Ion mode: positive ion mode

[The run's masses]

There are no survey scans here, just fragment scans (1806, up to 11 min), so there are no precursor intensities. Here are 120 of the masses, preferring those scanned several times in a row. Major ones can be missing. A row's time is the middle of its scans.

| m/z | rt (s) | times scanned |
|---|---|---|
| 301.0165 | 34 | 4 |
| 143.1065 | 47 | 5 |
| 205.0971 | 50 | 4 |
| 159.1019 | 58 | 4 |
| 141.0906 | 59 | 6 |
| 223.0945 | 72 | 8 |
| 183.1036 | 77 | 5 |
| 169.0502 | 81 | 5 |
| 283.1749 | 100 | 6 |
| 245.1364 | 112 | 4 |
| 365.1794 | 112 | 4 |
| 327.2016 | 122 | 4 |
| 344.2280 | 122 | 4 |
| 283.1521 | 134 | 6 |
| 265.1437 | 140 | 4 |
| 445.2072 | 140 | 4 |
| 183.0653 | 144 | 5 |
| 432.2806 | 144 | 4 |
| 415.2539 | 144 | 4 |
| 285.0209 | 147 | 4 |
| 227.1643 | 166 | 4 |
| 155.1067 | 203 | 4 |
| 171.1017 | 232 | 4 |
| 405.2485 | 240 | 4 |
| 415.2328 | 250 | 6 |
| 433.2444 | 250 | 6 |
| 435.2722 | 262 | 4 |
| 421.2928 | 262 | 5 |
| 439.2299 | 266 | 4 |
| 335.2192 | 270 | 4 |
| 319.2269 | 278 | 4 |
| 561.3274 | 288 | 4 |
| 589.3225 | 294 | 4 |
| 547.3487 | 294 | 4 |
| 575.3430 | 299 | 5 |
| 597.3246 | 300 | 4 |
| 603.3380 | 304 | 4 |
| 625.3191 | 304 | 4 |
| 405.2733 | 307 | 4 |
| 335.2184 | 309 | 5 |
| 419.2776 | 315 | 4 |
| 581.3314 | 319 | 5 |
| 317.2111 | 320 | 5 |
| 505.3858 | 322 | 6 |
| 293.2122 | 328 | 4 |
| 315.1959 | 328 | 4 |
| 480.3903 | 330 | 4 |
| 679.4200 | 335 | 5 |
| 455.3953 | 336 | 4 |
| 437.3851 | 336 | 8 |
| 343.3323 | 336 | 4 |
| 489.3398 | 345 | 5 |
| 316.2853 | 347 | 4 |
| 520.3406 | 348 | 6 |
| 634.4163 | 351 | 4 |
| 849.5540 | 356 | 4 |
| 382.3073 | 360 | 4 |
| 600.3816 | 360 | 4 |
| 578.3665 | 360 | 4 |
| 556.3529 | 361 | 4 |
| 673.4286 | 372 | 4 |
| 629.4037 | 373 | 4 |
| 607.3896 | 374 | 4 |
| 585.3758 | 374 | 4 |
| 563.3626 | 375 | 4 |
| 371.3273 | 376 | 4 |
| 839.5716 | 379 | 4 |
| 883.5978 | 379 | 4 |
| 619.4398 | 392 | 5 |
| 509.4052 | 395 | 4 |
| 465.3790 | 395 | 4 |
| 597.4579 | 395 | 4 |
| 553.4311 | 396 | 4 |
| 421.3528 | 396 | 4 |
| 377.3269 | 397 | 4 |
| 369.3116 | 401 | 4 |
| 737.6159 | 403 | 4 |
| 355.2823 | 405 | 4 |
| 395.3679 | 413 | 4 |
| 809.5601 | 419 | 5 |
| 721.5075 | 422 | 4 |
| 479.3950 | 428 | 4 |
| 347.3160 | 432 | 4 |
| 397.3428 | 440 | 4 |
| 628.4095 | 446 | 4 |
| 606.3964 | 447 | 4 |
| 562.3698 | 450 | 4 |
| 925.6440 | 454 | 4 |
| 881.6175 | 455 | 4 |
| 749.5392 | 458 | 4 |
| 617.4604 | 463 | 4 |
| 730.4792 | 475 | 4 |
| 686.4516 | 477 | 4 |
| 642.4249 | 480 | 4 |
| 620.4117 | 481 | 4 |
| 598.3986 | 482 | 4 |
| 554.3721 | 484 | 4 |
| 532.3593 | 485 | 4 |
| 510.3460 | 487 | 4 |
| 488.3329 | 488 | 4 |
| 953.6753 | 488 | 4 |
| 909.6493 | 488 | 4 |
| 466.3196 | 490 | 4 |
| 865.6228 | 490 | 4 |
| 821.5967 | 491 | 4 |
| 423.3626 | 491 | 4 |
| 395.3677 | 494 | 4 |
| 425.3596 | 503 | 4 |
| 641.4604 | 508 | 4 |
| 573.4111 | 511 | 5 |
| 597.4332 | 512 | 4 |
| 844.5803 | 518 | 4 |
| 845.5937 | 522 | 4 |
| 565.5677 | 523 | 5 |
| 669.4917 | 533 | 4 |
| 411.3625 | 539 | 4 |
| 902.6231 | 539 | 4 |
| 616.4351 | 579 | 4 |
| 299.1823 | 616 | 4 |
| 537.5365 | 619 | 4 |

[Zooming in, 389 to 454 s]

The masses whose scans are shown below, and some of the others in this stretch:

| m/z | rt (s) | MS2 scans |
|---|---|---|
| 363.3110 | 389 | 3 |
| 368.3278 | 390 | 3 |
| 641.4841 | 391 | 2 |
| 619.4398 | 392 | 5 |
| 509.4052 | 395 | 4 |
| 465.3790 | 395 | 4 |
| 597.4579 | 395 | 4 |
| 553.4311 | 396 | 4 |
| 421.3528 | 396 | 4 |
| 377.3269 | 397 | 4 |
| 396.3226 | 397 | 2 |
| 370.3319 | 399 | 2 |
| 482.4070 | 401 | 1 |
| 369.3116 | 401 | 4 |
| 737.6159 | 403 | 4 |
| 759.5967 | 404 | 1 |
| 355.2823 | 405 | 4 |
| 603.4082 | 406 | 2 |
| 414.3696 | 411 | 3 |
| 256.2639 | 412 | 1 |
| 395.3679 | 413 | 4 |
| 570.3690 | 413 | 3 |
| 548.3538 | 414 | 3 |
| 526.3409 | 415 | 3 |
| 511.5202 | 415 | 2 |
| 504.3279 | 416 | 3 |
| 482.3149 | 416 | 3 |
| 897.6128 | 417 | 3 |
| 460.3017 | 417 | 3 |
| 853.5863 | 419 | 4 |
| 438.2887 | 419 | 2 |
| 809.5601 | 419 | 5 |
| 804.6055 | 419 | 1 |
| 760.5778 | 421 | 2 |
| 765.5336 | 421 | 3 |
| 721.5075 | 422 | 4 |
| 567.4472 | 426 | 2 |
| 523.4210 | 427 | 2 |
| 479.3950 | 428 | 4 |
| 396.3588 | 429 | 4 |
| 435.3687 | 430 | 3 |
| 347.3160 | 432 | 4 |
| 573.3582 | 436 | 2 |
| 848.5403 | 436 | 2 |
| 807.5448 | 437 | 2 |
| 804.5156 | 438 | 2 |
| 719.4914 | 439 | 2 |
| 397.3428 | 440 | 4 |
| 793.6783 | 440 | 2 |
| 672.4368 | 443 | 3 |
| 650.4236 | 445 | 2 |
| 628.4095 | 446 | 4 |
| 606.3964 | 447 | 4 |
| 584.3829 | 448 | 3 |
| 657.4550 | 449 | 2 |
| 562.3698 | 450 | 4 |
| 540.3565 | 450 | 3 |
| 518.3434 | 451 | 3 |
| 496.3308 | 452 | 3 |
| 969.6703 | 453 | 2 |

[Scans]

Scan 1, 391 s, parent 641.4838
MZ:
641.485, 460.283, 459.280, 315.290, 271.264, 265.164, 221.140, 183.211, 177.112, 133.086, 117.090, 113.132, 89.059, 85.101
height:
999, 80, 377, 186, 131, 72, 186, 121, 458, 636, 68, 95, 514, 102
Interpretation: [M+H]+ of C33H68O11; a weak lead is C13-Alcohol-10-ethoxylate, CCCCCCCCCCCCCOCCOCCOCCOCCOCCOCCOCCOCCOCCOCCO or something close to it.
Fragment ions: m/z 85.101 C6H13+; m/z 89.059 C4H9O2+; m/z 113.132 C8H17+; m/z 183.211 C13H27+; m/z 265.164 C12H25O6+; m/z 271.264 C17H35O2+; m/z 315.290 C19H39O3+; m/z 459.280 C20H43O11+; m/z 641.485 C33H69O11+ (precursor)
Chance of each structure for C33H68O11 [M+H]+: C13-Alcohol-10-ethoxylate, CCCCCCCCCCCCCOCCOCCOCCOCCOCCOCCOCCOCCOCCOCCO: 0.34; CC(C)CCCCCCCCCCOCCOCCOCCOCCOCCOCCOCCOCCOCCOCCO: 0.03; none of these: 0.63

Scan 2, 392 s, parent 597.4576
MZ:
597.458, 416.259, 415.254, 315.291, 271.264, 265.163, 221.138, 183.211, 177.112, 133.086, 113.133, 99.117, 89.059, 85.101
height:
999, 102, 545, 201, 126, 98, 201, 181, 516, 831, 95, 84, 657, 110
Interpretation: C31H65O10+; most likely C31H64O10 as [M+H]+. No structure assigned.
Fragment ions: m/z 85.101 C6H13+; m/z 89.059 C4H9O2+; m/z 99.117 C7H15+; m/z 113.133 C8H17+; m/z 183.211 C13H27+; m/z 221.138 C10H21O5+; m/z 265.163 C12H25O6+; m/z 271.264 C17H35O2+; m/z 415.254 C18H39O10+; m/z 597.458 C31H65O10+ (precursor)
Chance of each structure for C31H64O10 [M+H]+: CCCCCCCCCCCCCOCCOCCOCCOCCOCCOCCOCCOCCOCCO: 0.35; CCCCCCCCCCC(C)COCCOCCOCCOCCOCCOCCOCCOCCOCCO: 0.04; CC(C)CCCCCCCCCCOCCOCCOCCOCCOCCOCCOCCOCCOCCO: 0.04; CCCCCCCC(CCCCC)OCCOCCOCCOCCOCCOCCOCCOCCOCCO: 0.03; none of these: 0.54

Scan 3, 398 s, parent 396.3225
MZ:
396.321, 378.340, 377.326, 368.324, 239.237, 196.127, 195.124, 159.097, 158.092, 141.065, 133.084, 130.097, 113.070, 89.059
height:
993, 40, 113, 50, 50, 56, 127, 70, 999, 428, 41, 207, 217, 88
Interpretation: Ion formula probably C22H42N3O3+. A better scan would help confirm this.
Fragment ions: m/z 113.070 C5H9N2O+; m/z 130.097 C5H12N3O+; m/z 141.065 C6H9N2O2+; m/z 158.092 C6H12N3O2+; m/z 239.237 C16H31O+; m/z 396.321 C22H42N3O3+ (precursor)

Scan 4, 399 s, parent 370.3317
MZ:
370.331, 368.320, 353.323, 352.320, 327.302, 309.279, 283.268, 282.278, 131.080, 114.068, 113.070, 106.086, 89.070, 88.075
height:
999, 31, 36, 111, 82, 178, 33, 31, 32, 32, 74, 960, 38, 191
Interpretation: Likely the lipid FA 18:1 amide of diethanolamine (C22H43NO3, [M+H]+).
Fragment ions: m/z 88.075 C4H10NO+; m/z 106.086 C4H12NO2+; m/z 309.279 C20H37O2+ (loss of C2H7NO); m/z 352.320 C22H42NO2+ (loss of H2O); m/z 370.331 C22H44NO3+ (precursor)

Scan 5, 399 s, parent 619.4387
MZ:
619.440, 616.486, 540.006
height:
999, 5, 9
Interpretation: Elutes with scan 2, and together they fit one molecule, C31H64O10, as [M+H]+ there and [M+Na]+ here. The ion is then C31H64NaO10+.

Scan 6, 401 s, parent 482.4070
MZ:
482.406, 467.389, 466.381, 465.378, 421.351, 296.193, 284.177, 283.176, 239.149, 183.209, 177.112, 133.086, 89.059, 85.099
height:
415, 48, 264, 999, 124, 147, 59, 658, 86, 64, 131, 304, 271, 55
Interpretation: C25H56NO7+; most likely C25H52O7 as [M+NH4]+. No structure assigned. Class: Organooxygen compounds.
Fragment ions: m/z 239.149 C10H23O6+; m/z 283.176 C12H27O7+; m/z 421.351 C23H49O6+ (loss of C2H7NO); m/z 465.378 C25H53O7+ (loss of NH3); m/z 482.406 C25H56NO7+ (precursor)
Chance of each structure for C25H52O7 [M+NH4]+: CCCCCCCCCCCCCOCCOCCOCCOCCOCCOCCO: 0.33; CC(C)CCCCCCCCCCOCCOCCOCCOCCOCCOCCO: 0.15; none of these: 0.52

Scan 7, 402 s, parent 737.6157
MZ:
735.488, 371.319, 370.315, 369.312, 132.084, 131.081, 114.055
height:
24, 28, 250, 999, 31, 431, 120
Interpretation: Ion formula probably C42H81N4O6+.
Fragment ions: m/z 114.055 C5H8NO2+; m/z 131.081 C5H11N2O2+; m/z 369.312 C21H41N2O3+

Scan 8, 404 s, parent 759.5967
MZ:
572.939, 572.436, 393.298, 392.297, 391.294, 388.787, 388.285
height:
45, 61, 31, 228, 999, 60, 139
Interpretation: Ion formula probably C42H80N4NaO6+. Another ion of the same compound would help confirm this.
Fragment ions: m/z 388.285 C24H38NO3+

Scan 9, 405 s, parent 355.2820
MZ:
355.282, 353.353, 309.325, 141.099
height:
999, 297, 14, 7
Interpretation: Ion formula probably C19H40NaO4+. Another ion of the same compound would help confirm this.

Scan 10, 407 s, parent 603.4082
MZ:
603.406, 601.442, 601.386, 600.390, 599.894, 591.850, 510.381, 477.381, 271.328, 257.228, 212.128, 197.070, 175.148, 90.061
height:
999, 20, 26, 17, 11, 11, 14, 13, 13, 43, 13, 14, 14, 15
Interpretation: Ion formula probably C30H60NaO10+. Another ion of the same compound would help confirm this.

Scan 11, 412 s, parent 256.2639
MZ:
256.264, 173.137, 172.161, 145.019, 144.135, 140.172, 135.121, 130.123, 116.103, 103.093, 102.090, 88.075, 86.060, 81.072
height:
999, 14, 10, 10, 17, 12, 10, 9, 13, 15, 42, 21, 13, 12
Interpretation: C16H34NO+; most likely C16H33NO as [M+H]+. No structure assigned.

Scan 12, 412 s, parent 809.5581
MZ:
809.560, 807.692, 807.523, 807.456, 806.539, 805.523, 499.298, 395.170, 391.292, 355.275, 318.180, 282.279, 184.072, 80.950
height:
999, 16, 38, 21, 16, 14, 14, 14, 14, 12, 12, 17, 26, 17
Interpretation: Formula: undetermined. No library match.

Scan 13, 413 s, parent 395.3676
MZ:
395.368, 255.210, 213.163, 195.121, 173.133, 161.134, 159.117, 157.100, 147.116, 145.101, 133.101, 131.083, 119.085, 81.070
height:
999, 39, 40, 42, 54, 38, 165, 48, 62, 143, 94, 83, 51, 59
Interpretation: C29H47+; most likely C29H50O2 as [M+H-2H2O]+. No structure assigned. Class: Steroids and steroid derivatives.
Fragment ions: m/z 81.070 C6H9+; m/z 119.085 C9H11+; m/z 145.101 C11H13+; m/z 147.116 C11H15+; m/z 157.100 C12H13+; m/z 159.117 C12H15+; m/z 173.133 C13H17+; m/z 213.163 C16H21+; m/z 255.210 C19H27+; m/z 395.368 C29H47+ (precursor)
Chance of each structure for C29H50O2 [M+H-2H2O]+: Ikshusterol, CCC(CCC(C)C1CCC2C3C(O)C=C4CC(O)CCC4(C)C3CCC12C)C(C)C: 0.10; none of these: 0.90

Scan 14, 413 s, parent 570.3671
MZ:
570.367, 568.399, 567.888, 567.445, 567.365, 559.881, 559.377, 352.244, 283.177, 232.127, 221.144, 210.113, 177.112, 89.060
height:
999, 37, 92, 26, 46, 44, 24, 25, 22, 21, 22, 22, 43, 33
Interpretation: Low-mass fragments fit 89.060 C4H9O2+. Commonly read as 89.060 (polyethylene glycol unit), though other structures fit. Formula: undetermined. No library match.

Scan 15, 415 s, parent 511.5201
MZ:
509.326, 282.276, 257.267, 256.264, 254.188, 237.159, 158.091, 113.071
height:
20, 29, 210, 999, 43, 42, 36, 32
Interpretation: Appears at about the same time as scan 11, and the two masses fit one molecule, C16H33NO, as [M+H]+ there and [2M+H]+ here. Without that clue: The ion at 256.264 would be the monomer if this is a proton-bound dimer. Tentative formulas, best first: C32H67N2O2+ 0.74. The first would be C32H66N2O2 as [M+H]+. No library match.

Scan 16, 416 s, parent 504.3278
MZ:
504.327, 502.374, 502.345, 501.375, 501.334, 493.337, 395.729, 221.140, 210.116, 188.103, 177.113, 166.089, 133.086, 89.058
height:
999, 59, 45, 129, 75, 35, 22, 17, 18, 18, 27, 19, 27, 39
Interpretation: Formula: undetermined. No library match.

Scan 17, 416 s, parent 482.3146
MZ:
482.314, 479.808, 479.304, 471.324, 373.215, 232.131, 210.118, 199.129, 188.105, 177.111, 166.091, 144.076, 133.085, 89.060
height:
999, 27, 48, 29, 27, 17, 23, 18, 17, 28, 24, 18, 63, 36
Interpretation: Low-mass fragments fit 144.076 C5H10N3O2+, 89.060 C4H9O2+. Commonly read as 89.060 (polyethylene glycol unit), though other structures fit. Formula: undetermined. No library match.

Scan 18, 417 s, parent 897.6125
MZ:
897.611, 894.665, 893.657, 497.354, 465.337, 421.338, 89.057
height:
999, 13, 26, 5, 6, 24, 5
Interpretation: Ion formula probably C44H90NaO16+. Another ion of the same compound would help confirm this.

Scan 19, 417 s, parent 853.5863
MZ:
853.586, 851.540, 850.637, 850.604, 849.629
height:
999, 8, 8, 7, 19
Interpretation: Ion formula probably C42H86NaO15+. Another ion of the same compound would help confirm this.

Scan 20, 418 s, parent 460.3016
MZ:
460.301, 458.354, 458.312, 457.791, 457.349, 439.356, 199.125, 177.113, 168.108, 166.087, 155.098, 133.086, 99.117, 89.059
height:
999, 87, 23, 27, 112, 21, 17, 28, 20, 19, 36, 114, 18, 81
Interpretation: Low-mass fragments fit 99.117 C7H15+, 89.059 C4H9O2+. Commonly read as 89.059 (polyethylene glycol unit), though other structures fit. Formula: undetermined. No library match.

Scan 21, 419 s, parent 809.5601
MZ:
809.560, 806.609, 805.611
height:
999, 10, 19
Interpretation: Ion formula probably C40H82NaO14+. Another ion of the same compound would help confirm this.

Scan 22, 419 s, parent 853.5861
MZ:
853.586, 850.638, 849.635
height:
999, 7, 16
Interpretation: Ion formula probably C42H86NaO15+. Another ion of the same compound would help confirm this.

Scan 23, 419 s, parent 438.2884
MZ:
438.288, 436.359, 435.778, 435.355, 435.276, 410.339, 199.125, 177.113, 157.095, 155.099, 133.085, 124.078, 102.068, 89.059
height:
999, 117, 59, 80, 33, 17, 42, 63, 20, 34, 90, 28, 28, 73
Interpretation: Low-mass fragments fit 89.059 C4H9O2+. Commonly read as 89.059 (polyethylene glycol unit), though other structures fit. Formula: undetermined. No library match.

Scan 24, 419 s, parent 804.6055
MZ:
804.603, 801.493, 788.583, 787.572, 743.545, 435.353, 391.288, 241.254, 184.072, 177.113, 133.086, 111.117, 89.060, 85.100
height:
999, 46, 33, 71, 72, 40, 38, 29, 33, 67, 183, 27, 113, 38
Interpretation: Ion formula probably C40H86NO14+. A better scan would help confirm this.
Fragment ions: m/z 89.060 C4H9O2+; m/z 111.117 C8H15+; m/z 391.288 C27H37NO+•; m/z 804.603 C40H86NO14+ (precursor)

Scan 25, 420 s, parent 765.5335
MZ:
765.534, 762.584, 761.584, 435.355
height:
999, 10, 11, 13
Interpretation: Ion formula probably C38H78NaO13+. Another ion of the same compound would help confirm this.

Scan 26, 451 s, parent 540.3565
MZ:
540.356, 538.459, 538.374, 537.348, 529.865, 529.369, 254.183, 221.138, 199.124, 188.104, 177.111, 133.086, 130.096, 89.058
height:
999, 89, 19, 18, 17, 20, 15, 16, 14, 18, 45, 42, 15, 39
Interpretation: Formula: undetermined. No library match.

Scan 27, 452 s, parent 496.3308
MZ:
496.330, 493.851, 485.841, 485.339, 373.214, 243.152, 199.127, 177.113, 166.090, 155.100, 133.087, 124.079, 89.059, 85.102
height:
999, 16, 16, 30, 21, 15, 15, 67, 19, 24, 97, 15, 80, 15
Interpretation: Low-mass fragments fit 89.059 C4H9O2+. Commonly read as 89.059 (polyethylene glycol unit), though other structures fit. Formula: undetermined. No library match.

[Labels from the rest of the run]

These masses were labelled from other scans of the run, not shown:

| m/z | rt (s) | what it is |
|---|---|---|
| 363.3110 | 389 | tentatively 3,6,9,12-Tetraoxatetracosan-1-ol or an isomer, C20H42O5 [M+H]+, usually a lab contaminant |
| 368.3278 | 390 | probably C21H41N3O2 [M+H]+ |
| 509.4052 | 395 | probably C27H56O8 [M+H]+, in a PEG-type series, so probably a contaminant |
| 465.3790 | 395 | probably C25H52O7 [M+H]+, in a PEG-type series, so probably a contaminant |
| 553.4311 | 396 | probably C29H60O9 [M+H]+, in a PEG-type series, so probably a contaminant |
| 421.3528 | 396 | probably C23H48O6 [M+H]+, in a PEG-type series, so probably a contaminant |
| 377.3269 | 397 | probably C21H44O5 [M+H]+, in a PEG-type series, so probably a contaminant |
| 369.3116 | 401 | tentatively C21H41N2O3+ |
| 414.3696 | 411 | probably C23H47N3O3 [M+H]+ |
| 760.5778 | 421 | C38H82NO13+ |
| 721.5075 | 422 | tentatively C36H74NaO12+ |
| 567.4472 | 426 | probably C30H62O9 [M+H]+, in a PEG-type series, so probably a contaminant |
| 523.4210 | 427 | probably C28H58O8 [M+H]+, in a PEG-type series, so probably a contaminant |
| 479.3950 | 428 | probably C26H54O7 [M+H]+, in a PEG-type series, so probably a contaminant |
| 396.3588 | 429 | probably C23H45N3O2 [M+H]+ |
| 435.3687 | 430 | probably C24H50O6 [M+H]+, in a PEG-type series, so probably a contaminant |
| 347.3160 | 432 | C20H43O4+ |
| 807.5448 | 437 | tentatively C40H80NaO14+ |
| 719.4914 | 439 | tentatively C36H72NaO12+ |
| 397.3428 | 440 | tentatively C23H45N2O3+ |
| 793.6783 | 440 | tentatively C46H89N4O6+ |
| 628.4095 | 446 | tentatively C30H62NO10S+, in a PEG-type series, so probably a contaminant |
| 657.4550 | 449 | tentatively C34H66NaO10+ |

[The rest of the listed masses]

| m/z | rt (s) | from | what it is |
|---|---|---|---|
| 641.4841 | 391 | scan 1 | tentatively C13-Alcohol-10-ethoxylate or an isomer, C33H68O11 [M+H]+, usually a lab contaminant |
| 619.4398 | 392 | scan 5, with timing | probably [M+Na]+ of the molecule that gives 597.4579 (C31H64O10), in a PEG-type series, so probably a contaminant |
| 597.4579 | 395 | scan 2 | probably C31H64O10 [M+H]+, in a PEG-type series, so probably a contaminant |
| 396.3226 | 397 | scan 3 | tentatively C22H42N3O3+ |
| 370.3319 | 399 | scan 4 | likely FA 18:1 amide of diethanolamine, C22H43NO3 [M+H]+, usually a lab contaminant |
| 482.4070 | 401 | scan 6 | probably C25H52O7 [M+NH4]+ |
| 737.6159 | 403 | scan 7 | tentatively C42H81N4O6+ |
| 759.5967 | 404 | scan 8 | tentatively C42H80N4NaO6+ |
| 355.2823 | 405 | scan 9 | tentatively C19H40NaO4+ |
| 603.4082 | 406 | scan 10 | tentatively C30H60NaO10+ |
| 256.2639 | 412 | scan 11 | probably C16H33NO [M+H]+ |
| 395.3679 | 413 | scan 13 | probably C29H50O2 [M+H-2H2O]+ |
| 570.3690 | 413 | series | probably an ethoxylated polymer, one of a series with steps of C2H4O |
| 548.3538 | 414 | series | probably an ethoxylated polymer, one of a series with steps of C2H4O |
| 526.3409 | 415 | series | probably an ethoxylated polymer, one of a series with steps of C2H4O |
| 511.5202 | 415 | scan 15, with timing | probably [2M+H]+ of the molecule that gives 256.2639 (C16H33NO) |
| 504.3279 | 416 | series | probably an ethoxylated polymer, one of a series with steps of C2H4O |
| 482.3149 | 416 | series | probably an ethoxylated polymer, one of a series with steps of C2H4O |
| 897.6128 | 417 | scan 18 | tentatively C44H90NaO16+ |
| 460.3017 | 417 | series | probably an ethoxylated polymer, one of a series with steps of C2H4O |
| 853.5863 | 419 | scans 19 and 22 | tentatively C42H86NaO15+ |
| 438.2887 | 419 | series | probably an ethoxylated polymer, one of a series with steps of C2H4O |
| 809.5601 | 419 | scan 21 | tentatively C40H82NaO14+ |
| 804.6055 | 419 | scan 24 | tentatively C40H86NO14+ |
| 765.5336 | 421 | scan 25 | tentatively C38H78NaO13+ |
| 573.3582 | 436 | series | probably an ethoxylated polymer, one of a series with steps of C2H4O |
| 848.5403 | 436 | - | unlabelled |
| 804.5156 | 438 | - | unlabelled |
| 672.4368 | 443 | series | probably an ethoxylated polymer, one of a series with steps of C2H4O |
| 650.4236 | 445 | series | probably an ethoxylated polymer, one of a series with steps of C2H4O |
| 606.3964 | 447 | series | probably an ethoxylated polymer, one of a series with steps of C2H4O |
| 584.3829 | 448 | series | probably an ethoxylated polymer, one of a series with steps of C2H4O |
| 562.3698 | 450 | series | probably an ethoxylated polymer, one of a series with steps of C2H4O |
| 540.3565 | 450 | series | probably an ethoxylated polymer, one of a series with steps of C2H4O |
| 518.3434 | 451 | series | probably an ethoxylated polymer, one of a series with steps of C2H4O |
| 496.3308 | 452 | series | probably an ethoxylated polymer, one of a series with steps of C2H4O |
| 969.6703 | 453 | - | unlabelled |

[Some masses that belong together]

- At 395 s, 2 masses probably come from one molecule, C31H64O10, in a PEG-type series, so probably a contaminant: 597.4579 [M+H]+ and 619.4398 [M+Na]+.
- At 412 s, 2 masses probably come from one molecule, C16H33NO: 256.2639 [M+H]+ and 511.5202 [2M+H]+.